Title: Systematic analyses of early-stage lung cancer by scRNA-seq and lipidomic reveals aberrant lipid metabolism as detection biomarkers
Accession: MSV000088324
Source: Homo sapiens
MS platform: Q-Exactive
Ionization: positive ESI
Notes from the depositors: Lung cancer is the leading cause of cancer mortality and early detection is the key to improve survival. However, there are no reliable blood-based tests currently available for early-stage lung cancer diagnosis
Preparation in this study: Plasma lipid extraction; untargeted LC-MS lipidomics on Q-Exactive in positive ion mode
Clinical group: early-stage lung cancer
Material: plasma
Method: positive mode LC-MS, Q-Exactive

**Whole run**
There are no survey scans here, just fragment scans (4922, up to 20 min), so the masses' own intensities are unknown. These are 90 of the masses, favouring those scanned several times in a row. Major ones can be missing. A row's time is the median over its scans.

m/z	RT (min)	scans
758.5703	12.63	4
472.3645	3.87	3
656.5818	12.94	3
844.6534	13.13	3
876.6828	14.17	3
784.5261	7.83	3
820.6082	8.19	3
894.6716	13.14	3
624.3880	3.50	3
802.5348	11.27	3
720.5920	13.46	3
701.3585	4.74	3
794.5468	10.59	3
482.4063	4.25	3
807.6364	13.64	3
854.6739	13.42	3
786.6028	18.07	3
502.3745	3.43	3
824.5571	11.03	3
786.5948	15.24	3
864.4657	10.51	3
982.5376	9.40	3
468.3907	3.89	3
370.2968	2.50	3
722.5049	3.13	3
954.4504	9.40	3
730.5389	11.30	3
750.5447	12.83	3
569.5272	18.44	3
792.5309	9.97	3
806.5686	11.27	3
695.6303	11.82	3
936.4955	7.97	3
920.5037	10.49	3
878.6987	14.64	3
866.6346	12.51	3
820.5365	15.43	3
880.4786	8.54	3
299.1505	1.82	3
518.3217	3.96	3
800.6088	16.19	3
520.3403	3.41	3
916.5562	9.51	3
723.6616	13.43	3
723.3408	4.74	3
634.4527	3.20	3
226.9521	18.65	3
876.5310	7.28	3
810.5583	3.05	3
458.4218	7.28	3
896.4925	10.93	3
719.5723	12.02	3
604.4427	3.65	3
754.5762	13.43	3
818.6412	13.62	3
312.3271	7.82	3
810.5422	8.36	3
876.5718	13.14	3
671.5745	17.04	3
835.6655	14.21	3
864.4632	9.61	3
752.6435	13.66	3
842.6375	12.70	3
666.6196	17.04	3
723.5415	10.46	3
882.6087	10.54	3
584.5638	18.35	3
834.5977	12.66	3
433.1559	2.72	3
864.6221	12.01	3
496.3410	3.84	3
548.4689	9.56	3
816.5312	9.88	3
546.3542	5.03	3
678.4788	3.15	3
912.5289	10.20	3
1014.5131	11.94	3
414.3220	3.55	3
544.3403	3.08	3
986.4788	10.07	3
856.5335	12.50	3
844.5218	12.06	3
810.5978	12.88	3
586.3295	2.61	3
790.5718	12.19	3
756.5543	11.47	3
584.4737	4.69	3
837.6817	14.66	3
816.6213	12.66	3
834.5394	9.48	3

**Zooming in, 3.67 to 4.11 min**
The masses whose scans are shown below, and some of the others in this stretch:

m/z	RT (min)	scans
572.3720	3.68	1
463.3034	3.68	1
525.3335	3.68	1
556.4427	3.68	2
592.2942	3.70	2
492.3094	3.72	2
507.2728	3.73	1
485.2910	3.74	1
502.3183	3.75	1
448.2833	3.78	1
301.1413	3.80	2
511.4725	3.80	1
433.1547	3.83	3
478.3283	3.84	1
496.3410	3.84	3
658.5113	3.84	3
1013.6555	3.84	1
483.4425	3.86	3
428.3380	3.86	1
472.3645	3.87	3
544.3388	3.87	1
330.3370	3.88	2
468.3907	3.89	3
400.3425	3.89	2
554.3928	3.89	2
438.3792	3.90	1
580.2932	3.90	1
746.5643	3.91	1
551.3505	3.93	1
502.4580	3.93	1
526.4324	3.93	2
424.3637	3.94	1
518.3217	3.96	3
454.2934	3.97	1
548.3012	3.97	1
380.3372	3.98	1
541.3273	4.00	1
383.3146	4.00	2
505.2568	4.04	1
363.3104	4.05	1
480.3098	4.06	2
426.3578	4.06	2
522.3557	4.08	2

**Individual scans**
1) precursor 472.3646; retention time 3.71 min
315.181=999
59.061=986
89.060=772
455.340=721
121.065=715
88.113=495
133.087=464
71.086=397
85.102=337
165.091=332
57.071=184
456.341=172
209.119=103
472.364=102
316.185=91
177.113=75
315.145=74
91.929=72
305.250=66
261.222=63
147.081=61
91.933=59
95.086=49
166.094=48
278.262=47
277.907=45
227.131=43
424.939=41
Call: Ion formula probably C26H50NO6+.
Peak assignments: 472.364: C26H50NO6+ precursor; 455.340: C26H47O6+ loss of NH3; 315.181: C16H27O6+; 227.131: C12H19O4+; 209.119: C12H17O3+; 165.091: C10H13O2+; 147.081: C10H11O+; 121.065: C8H9O+; 95.086: C7H11+; 85.102: C6H13+; 71.086: C5H11+; 57.071: C4H9+

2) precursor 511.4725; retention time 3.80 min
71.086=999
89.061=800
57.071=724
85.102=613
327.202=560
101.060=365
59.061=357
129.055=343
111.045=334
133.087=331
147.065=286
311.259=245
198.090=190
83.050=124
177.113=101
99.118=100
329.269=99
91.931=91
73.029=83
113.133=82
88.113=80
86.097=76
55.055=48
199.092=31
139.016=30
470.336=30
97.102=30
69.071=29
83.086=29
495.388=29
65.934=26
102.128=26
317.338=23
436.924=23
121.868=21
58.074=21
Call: Ion formula probably C32H63O4+. Class: Fatty Acyls.
Peak assignments: 329.269: C19H37O4+; 311.259: C19H35O3+; 147.065: C6H11O4+; 129.055: C6H9O3+; 113.133: C8H17+; 111.045: C6H7O2+; 101.060: C5H9O2+; 99.118: C7H15+; 85.102: C6H13+; 83.050: C5H7O+; 73.029: C3H5O2+; 71.086: C5H11+; 57.071: C4H9+; 55.055: C4H7+

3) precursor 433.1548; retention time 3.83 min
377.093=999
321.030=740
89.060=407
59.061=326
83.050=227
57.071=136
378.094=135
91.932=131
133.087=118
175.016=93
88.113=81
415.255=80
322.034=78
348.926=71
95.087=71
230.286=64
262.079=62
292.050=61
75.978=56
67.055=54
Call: Neutral losses: C4H8 to 377.093. Small ions: 95.087 C7H11+, 89.060 C4H9O2+, 88.113 C5H14N+, 67.055 C5H7+, 59.061 C2H7N2+, 57.071 C4H9+. Commonly read as 89.060 (polyethylene glycol unit), though other structures fit. No confident formula. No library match.

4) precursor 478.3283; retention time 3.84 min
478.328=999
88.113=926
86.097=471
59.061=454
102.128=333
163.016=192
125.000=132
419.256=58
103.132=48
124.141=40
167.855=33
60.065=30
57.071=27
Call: Tentatively the lipid LPC 16:0 (C24H50NO7P, [M+H-H2O]+).
Peak assignments: 478.328: C24H49NO6P+ precursor; 419.256: C21H40O6P+ loss of C3H9N; 163.016: C5H8O4P+; 125.000: C2H6O4P+; 102.128: C6H16N+; 88.113: C5H14N+; 86.097: C5H12N+

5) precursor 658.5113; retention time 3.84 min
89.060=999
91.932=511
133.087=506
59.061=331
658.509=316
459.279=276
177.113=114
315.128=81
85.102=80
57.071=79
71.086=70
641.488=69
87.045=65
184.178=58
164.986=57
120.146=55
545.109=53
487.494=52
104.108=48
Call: Ion formula probably C33H72NO11+. Class: Organooxygen compounds.
Candidates for C33H68O11 [M+NH4]+, with the chance of each: C13-Alcohol-10-ethoxylate, CCCCCCCCCCCCCOCCOCCOCCOCCOCCOCCOCCOCCOCCOCCO (0.22); CCCCCCCCCCCC(C)OCCOCCOCCOCCOCCOCCOCCOCCOCCOCCO (0.16); none of these (0.62)
Peak assignments: 658.509: C33H72NO11+ precursor; 641.488: C33H69O11+ loss of NH3; 459.279: C20H43O11+; 177.113: C8H17O4+; 133.087: C6H13O3+; 89.060: C4H9O2+; 87.045: C4H7O2+; 85.102: C6H13+; 71.086: C5H11+; 57.071: C4H9+

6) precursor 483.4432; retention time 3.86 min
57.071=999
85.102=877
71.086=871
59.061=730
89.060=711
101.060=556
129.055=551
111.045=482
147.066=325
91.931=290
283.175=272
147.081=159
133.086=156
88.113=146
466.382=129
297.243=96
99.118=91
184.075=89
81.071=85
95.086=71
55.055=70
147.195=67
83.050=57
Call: Likely formula C30H58O4 ([M+H]+, ion C30H59O4+). Class: Fatty Acyls.
Candidates for C30H58O4 [M+H]+, with the chance of each: bis(10-methylundecyl) hexanedioate, CC(C)CCCCCCCCCOC(=O)CCCCC(=O)OCCCCCCCCCC(C)C (0.07); didodecyl hexanedioate, CCCCCCCCCCCCOC(=O)CCCCC(=O)OCCCCCCCCCCCC (0.04); none of these (0.89)
Peak assignments: 297.243: C18H33O3+; 147.081: C10H11O+; 147.066: C6H11O4+; 129.055: C6H9O3+; 111.045: C6H7O2+; 101.060: C5H9O2+; 99.118: C7H15+; 95.086: C7H11+; 85.102: C6H13+; 83.050: C5H7O+; 81.071: C6H9+; 71.086: C5H11+; 57.071: C4H9+; 55.055: C4H7+

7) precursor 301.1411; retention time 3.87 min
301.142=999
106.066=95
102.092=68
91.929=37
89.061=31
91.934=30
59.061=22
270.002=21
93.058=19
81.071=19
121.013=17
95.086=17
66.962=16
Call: Small ions: 106.066 C7H8N+, 95.086 C7H11+, 89.061 C4H9O2+, 81.071 C6H9+, 59.061 C2H7N2+. Commonly read as 89.061 (polyethylene glycol unit), though other structures fit. No confident formula. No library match.

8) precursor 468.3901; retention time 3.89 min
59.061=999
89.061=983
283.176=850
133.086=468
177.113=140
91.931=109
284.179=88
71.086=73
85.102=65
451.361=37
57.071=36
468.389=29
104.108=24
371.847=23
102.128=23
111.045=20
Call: Likely formula C24H50O7 ([M+NH4]+, ion C24H54NO7+). Class: Organooxygen compounds.
Candidates for C24H50O7 [M+NH4]+, with the chance of each: Hexaethylene glycol monododecyl ether, CCCCCCCCCCCCOCCOCCOCCOCCOCCOCCO (0.18); CCCCCCCCCCC(C)OCCOCCOCCOCCOCCOCCO (in silico) (0.05); CC(C)CC(C)CC(CC(C)C)OCCOCCOCCOCCOCCOCCO (0.04); none of these (0.73)
Peak assignments: 468.389: C24H54NO7+ precursor; 283.176: C12H27O7+; 85.102: C6H13+; 71.086: C5H11+

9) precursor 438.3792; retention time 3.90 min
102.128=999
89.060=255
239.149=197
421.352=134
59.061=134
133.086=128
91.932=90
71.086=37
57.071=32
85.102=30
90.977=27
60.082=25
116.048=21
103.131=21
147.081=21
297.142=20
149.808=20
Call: Ion formula probably C23H52NO6+. Class: Organooxygen compounds.
Peak assignments: 421.352: C23H49O6+ loss of NH3; 239.149: C10H23O6+

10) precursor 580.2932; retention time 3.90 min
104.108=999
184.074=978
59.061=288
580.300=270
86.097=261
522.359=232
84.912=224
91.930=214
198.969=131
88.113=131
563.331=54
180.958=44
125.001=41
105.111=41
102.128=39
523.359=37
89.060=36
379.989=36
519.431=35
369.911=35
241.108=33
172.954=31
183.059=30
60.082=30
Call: Small ions: 104.108 C5H14NO+, 88.113 C5H14N+, 86.097 C5H12N+, 59.061 C2H7N2+. Commonly read as 104.108 (choline), though other structures fit. No confident formula. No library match.

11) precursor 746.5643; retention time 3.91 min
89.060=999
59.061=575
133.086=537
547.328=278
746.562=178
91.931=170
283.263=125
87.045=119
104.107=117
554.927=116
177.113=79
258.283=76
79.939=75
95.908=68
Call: Likely formula C37H76O13 ([M+NH4]+, ion C37H80NO13+).
Candidates for C37H76O13 [M+NH4]+, with the chance of each: CCCCCCCCCCCCCOCCOCCOCCOCCOCCOCCOCCOCCOCCOCCOCCOCCO (0.29); CC(C)CCCCCCCCCCOCCOCCOCCOCCOCCOCCOCCOCCOCCOCCOCCOCCO (0.04); none of these (0.67)
Peak assignments: 746.562: C37H80NO13+ precursor; 283.263: C18H35O2+; 177.113: C8H17O4+; 133.086: C6H13O3+; 89.060: C4H9O2+; 87.045: C4H7O2+

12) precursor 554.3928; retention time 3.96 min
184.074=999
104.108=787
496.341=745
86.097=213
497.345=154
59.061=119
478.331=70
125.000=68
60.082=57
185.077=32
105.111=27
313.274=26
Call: Likely formula C26H53N2O7P ([M+NH4]+, ion C26H57N3O7P+).
Peak assignments: 496.341: C24H51NO7P+ loss of C2H6N2; 478.331: C24H49NO6P+ loss of C2H8N2O; 104.108: C5H14NO+; 86.097: C5H12N+; 60.082: C3H10N+; 59.061: C2H7N2+

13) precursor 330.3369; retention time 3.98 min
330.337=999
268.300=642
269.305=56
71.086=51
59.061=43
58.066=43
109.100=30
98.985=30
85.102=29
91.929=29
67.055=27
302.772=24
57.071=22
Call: Likely formula C20H43NO2 ([M+H]+, ion C20H44NO2+).
Candidates, with the chance of each: eicosanoate, CCCCCCCCCCCCCCCCCCCC(=O)O as [M+NH4]+ (0.09); CCCCCCCCCCCCCCCCCCN(O)C(C)O as [M+H]+ (0.05); none of these (0.86)
Peak assignments: 330.337: C20H44NO2+ precursor; 268.300: C18H38N+ loss of C2H6O2; 85.102: C6H13+; 71.086: C5H11+; 67.055: C5H7+; 58.066: C3H8N+

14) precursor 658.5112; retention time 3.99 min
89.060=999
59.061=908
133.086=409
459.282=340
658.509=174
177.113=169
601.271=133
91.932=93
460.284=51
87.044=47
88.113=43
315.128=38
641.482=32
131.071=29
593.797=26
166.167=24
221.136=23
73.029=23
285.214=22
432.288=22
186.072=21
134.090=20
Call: Likely formula C33H68O11 ([M+NH4]+, ion C33H72NO11+). Class: Organooxygen compounds.
Candidates for C33H68O11 [M+NH4]+, with the chance of each: C13-Alcohol-10-ethoxylate, CCCCCCCCCCCCCOCCOCCOCCOCCOCCOCCOCCOCCOCCOCCO (0.23); CCCCCCCCCCCC(C)OCCOCCOCCOCCOCCOCCOCCOCCOCCOCCO (0.16); none of these (0.61)
Peak assignments: 658.509: C33H72NO11+ precursor; 459.282: C20H43O11+; 177.113: C8H17O4+; 133.086: C6H13O3+; 89.060: C4H9O2+; 87.044: C4H7O2+

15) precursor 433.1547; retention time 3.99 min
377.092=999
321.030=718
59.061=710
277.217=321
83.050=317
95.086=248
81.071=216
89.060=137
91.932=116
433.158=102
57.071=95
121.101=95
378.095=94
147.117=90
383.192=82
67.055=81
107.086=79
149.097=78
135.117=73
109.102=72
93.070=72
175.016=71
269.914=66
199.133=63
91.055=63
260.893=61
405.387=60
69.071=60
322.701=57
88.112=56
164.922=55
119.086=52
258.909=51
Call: Neutral losses: C4H8 to 377.092. Small ions: 119.086 C9H11+, 109.102 C8H13+, 107.086 C8H11+, 95.086 C7H11+, 93.070 C7H9+, 91.055 C7H7+, 89.060 C4H9O2+, 88.112 C5H14N+, 81.071 C6H9+, 69.071 C5H9+, 67.055 C5H7+, 59.061 C2H7N2+, 57.071 C4H9+. No confident formula. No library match.

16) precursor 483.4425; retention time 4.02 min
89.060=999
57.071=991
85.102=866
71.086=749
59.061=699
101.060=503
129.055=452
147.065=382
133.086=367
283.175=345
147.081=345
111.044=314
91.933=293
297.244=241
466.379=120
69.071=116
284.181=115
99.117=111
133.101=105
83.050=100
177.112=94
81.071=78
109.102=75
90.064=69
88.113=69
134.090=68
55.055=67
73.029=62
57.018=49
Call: Likely formula C30H58O4 ([M+H]+, ion C30H59O4+). Class: Fatty Acyls.
Candidates for C30H58O4 [M+H]+, with the chance of each: bis(10-methylundecyl) hexanedioate, CC(C)CCCCCCCCCOC(=O)CCCCC(=O)OCCCCCCCCCC(C)C (0.07); didodecyl hexanedioate, CCCCCCCCCCCCOC(=O)CCCCC(=O)OCCCCCCCCCCCC (0.04); none of these (0.89)
Peak assignments: 297.244: C18H33O3+; 147.081: C10H11O+; 147.065: C6H11O4+; 133.101: C10H13+; 129.055: C6H9O3+; 111.044: C6H7O2+; 109.102: C8H13+; 101.060: C5H9O2+; 99.117: C7H15+; 85.102: C6H13+; 83.050: C5H7O+; 81.071: C6H9+; 73.029: C3H5O2+; 71.086: C5H11+; 69.071: C5H9+; 57.071: C4H9+; 55.055: C4H7+

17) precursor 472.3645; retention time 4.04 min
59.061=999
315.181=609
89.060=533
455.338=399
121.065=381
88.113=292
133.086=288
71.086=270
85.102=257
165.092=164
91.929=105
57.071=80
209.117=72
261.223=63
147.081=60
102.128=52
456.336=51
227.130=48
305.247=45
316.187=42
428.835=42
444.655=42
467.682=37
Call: Ion formula probably C26H50NO6+.
Peak assignments: 456.336: C25H46NO6+ loss of CH4; 455.338: C26H47O6+ loss of NH3; 315.181: C16H27O6+; 227.130: C12H19O4+; 209.117: C12H17O3+; 165.092: C10H13O2+; 147.081: C10H11O+; 121.065: C8H9O+; 85.102: C6H13+; 71.086: C5H11+; 57.071: C4H9+

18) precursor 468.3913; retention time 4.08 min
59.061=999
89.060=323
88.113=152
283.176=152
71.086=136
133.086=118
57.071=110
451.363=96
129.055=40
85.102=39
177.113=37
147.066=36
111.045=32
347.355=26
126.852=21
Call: Ion formula probably C24H54NO7+. Much of the strong signal is not assigned to this ion.

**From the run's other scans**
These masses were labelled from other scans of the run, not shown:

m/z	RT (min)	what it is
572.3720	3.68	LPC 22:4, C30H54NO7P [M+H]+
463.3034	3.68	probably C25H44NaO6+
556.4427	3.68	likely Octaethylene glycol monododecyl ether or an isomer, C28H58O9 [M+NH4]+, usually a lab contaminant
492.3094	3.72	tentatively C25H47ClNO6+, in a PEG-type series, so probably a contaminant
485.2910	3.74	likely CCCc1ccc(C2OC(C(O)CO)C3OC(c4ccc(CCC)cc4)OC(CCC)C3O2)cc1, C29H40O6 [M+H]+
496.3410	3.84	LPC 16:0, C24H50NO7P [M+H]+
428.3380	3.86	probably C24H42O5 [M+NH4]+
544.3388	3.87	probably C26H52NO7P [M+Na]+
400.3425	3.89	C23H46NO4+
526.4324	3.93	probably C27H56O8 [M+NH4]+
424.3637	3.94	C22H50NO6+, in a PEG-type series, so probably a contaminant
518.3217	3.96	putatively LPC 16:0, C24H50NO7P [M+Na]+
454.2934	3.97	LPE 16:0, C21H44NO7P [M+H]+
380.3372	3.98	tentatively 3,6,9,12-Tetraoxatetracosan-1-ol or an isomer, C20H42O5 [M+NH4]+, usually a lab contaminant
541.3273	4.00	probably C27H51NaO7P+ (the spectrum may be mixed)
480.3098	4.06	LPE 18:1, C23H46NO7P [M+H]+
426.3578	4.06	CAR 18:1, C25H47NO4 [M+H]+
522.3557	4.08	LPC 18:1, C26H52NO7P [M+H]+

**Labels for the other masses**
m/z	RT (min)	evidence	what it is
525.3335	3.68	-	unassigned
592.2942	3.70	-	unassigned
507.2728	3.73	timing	probably [M+Na]+ of the molecule that gives 485.2910 (C29H40O6)
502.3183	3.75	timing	probably [M+NH4]+ of the molecule that gives 485.2910 (C29H40O6)
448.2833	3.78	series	probably an ethoxylated polymer, in a series with steps of C2H4O
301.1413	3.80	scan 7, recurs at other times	unassigned (perhaps background, or a peak's tail)
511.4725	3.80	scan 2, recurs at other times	tentatively C32H63O4+ (perhaps background, or a peak's tail)
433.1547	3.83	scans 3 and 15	unassigned
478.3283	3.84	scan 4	tentatively LPC 16:0, C24H50NO7P [M+H-H2O]+
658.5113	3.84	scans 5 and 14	probably C33H68O11 [M+NH4]+
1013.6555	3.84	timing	probably [2M+Na]+ of the molecule that gives 496.3410 (LPC 16:0)
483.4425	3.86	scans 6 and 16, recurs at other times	probably C30H58O4 [M+H]+ (perhaps background, or a peak's tail)
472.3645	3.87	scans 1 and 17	tentatively C26H50NO6+
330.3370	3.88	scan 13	probably C20H43NO2 [M+H]+
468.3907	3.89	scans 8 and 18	probably C24H50O7 [M+NH4]+, in a PEG-type series, so probably a contaminant
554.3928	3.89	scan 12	probably C26H53N2O7P [M+NH4]+
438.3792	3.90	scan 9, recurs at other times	tentatively C23H52NO6+ (perhaps background, or a peak's tail)
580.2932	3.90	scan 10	unassigned
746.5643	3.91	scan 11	probably C37H76O13 [M+NH4]+
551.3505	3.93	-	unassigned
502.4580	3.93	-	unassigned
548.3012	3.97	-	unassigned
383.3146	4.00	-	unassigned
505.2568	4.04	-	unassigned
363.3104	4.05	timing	probably [M+H]+ of the molecule that gives 380.3372 (tentatively 3,6,9,12-Tetraoxatetracosan-1-ol or an isomer), usually a lab contaminant

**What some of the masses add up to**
- At 3.74 min, 3 masses probably come from one molecule, likely CCCc1ccc(C2OC(C(O)CO)C3OC(c4ccc(CCC)cc4)OC(CCC)C3O2)cc1 (C29H40O6): 485.2910 [M+H]+, 507.2728 [M+Na]+ and 502.3183 [M+NH4]+.
- At 3.84 min, 2 masses probably come from one molecule, LPC 16:0 (C24H50NO7P): 496.3410 [M+H]+ and 1013.6555 [2M+Na]+.
- At 3.98 min, 2 masses probably come from one molecule, tentatively 3,6,9,12-Tetraoxatetracosan-1-ol or an isomer (C20H42O5), usually a lab contaminant: 380.3372 [M+NH4]+ and 363.3104 [M+H]+.